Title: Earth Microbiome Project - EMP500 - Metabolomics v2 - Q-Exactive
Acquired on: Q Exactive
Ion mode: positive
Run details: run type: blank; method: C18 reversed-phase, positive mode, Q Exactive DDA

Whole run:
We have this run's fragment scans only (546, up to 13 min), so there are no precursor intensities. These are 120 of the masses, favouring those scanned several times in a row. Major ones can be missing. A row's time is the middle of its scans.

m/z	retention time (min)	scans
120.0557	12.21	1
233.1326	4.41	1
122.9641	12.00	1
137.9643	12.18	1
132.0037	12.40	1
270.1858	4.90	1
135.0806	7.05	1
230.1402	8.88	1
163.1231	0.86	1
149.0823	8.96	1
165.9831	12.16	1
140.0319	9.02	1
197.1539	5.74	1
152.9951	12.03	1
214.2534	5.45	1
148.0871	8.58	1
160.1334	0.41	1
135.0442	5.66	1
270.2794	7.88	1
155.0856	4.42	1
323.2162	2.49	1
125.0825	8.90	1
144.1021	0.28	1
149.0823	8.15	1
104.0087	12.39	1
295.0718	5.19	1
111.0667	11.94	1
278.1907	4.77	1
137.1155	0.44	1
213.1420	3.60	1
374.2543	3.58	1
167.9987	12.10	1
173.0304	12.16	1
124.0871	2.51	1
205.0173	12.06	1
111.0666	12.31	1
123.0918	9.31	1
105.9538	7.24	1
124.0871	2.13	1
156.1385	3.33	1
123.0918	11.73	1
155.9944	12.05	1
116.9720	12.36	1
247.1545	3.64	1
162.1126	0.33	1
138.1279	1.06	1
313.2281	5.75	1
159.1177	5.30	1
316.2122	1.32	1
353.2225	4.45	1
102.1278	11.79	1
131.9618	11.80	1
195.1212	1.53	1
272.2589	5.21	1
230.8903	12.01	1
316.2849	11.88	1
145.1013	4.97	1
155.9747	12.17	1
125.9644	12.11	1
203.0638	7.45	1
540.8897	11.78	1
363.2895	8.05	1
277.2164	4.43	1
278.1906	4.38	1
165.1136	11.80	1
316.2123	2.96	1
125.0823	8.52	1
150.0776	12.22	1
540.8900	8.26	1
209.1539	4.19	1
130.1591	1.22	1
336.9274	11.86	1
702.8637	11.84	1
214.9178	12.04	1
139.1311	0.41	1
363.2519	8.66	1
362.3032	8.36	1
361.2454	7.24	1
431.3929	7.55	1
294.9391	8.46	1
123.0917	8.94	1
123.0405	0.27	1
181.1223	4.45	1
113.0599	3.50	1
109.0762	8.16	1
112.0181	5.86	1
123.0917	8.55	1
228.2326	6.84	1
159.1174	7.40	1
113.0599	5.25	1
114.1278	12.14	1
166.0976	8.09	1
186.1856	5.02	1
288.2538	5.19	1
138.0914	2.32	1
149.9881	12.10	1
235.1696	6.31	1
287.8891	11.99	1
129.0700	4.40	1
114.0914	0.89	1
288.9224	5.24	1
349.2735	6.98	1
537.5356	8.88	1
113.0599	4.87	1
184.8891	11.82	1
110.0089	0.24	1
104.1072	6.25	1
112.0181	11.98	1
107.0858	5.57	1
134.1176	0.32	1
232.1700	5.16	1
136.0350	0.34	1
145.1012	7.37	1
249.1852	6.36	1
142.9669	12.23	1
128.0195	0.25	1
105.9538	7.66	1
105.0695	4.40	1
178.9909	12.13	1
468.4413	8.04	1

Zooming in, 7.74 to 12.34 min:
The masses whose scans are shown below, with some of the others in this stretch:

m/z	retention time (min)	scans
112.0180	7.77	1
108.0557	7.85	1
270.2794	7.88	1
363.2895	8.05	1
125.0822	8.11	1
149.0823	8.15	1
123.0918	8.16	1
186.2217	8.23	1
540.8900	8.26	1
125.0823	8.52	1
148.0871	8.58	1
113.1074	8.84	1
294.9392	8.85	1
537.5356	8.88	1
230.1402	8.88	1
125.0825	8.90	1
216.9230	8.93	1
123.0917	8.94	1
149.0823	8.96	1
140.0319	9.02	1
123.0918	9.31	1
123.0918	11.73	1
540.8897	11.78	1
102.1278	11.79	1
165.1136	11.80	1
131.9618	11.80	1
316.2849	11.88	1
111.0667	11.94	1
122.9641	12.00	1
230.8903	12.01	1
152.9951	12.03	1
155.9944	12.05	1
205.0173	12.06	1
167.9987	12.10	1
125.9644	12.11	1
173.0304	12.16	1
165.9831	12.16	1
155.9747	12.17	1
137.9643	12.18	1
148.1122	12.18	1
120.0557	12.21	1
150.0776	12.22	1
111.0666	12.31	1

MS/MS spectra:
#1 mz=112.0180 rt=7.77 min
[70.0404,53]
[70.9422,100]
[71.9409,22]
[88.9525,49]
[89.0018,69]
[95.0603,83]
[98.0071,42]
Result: No confident formula. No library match.

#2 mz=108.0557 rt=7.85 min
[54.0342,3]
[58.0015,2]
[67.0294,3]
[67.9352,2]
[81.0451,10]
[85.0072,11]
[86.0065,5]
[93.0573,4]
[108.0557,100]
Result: Tentative composition C5H6N3+.

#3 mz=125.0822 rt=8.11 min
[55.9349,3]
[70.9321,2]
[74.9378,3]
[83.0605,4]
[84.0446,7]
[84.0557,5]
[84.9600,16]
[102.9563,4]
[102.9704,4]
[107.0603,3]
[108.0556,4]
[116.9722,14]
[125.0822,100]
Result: Precursor loses NH3 to 108.0556. Low-mass fragments fit 108.0556 C5H6N3+, 84.0557 C3H6N3+, 84.0446 C4H6NO+, 83.0605 C4H7N2+. Commonly read as 84.0446 (glutamate or glutamine fragment), though other structures fit. No confident formula. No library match.

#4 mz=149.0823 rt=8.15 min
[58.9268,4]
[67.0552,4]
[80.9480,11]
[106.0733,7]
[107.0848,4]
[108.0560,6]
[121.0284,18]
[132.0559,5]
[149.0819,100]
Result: Tentative composition C7H9N4+. This spectrum alone may not be enough to confirm it.

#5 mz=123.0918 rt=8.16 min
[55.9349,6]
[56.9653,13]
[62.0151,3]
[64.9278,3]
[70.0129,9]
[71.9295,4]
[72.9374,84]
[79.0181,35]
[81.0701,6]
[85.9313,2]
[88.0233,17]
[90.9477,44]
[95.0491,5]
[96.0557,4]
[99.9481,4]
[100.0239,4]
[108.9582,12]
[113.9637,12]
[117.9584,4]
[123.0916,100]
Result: Reads as inorganic or metal-containing ion.

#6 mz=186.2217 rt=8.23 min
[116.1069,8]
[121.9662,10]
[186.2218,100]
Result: Tentative composition C12H28N+. A better scan would help confirm this.

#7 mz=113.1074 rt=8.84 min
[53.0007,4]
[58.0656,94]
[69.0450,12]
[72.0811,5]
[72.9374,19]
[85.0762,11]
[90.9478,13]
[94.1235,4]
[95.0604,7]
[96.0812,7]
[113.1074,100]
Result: Likely formula C6H12N2 ([M+H]+, ion C6H13N2+).
Peak assignments: m/z 58.0656 C3H8N+ (loss of C3H5N) | m/z 69.0450 C3H5N2+ (loss of C3H8) | m/z 72.0811 C4H10N+ (loss of C2H3N) | m/z 85.0762 C4H9N2+ (loss of C2H4) | m/z 96.0812 C6H10N+ (loss of NH3) | m/z 113.1074 C6H13N2+ (precursor)

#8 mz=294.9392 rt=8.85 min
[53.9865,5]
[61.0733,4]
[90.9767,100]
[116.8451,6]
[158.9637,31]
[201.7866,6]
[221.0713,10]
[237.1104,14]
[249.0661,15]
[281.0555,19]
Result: Reads as salt cluster ion. A better scan would help confirm this.

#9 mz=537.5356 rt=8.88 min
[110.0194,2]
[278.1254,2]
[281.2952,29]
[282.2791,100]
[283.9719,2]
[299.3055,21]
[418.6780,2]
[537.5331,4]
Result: [M+H]+ of C34H68N2O2; probably N-[2-(hexadecanoylamino)ethyl]hexadecanamide, CCCCCCCCCCCCCCCC(=O)NCCNC(=O)CCCCCCCCCCCCCCC or a near isomer. Class: Fatty Acyls.
Peak assignments: m/z 281.2952 C18H37N2+ | m/z 282.2791 C18H36NO+ | m/z 299.3055 C18H39N2O+ | m/z 537.5331 C34H69N2O2+ (precursor)

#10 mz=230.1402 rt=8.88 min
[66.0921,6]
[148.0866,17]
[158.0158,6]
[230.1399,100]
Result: Likely formula C12H15N5 ([M+H]+, ion C12H16N5+). A better scan would help confirm this.
Peak assignments: m/z 148.0866 C8H10N3+ (loss of C4H6N2) | m/z 230.1399 C12H16N5+ (precursor)

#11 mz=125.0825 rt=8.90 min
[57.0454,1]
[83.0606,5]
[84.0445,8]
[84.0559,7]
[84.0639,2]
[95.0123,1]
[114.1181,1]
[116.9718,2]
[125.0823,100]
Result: Low-mass fragments fit 84.0559 C3H6N3+, 84.0445 C4H6NO+, 83.0606 C4H7N2+, 57.0454 C2H5N2+. Commonly read as 84.0445 (glutamate or glutamine fragment), though other structures fit. No confident formula. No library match.

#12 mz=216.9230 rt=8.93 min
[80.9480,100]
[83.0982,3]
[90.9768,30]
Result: Likely salt cluster ion: C2H2O4ClNa4+. A better scan would help confirm this.

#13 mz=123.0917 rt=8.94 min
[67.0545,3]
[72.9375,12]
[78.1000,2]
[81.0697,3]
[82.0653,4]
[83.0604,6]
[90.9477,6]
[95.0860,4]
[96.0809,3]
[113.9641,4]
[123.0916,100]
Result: The ion is C7H11N2+.

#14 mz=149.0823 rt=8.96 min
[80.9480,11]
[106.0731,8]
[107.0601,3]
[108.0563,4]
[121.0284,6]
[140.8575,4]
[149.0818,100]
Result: The ion is C7H9N4+. A better scan would help confirm this.

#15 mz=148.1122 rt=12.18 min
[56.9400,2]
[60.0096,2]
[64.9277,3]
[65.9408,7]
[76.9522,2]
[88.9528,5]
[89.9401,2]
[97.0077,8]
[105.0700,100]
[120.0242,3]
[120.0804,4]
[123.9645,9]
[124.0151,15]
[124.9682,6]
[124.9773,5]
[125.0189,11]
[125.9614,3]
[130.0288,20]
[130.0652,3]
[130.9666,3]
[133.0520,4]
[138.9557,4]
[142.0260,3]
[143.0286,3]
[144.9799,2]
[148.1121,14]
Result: Tentative composition C10H14N+.
Peak assignments: m/z 105.0700 C8H9+ (loss of C2H5N) | m/z 148.1121 C10H14N+ (precursor)

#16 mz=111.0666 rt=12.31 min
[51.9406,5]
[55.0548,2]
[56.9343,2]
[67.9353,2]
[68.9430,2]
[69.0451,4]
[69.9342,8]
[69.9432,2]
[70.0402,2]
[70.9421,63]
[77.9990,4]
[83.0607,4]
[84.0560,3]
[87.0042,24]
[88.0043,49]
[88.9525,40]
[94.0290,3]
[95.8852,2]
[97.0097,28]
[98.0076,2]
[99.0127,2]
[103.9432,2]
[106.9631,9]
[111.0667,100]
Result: Tentative composition C4H7N4+. Much of the strong signal is not assigned to this ion.

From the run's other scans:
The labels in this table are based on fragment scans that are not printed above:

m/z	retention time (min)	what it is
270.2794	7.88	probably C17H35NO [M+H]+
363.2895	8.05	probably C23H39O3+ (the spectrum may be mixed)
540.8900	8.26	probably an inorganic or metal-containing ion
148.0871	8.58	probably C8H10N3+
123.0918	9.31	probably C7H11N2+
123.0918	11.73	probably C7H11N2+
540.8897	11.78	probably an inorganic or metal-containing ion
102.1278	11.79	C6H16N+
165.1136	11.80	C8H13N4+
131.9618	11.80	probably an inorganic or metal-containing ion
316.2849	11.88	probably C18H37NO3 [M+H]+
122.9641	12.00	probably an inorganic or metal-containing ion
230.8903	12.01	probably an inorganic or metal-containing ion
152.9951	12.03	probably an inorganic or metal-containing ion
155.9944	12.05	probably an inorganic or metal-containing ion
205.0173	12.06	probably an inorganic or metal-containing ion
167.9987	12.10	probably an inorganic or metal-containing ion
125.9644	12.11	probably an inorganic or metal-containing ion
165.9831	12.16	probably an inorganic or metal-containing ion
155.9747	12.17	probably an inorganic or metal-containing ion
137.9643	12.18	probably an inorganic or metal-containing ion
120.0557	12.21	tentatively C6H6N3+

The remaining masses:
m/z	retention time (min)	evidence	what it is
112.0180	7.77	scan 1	unknown
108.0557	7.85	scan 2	tentatively C5H6N3+
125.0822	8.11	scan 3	unknown
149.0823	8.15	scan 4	tentatively C7H9N4+
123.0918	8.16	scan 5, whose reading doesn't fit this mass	unknown
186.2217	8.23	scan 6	tentatively C12H28N+
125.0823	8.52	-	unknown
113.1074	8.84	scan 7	probably C6H12N2 [M+H]+
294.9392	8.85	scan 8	probably a salt cluster ion
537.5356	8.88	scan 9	likely N-[2-(hexadecanoylamino)ethyl]hexadecanamide or an isomer, C34H68N2O2 [M+H]+, usually a lab contaminant
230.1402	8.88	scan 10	probably C12H15N5 [M+H]+
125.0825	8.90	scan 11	unknown
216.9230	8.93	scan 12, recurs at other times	probably a salt cluster ion (perhaps background, or a peak's tail)
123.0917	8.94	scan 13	probably C7H11N2+
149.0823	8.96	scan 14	probably C7H9N4+
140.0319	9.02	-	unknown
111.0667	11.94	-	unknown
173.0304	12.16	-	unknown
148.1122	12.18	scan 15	tentatively C10H14N+
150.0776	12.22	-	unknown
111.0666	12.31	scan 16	tentatively C4H7N4+ (the spectrum may be mixed)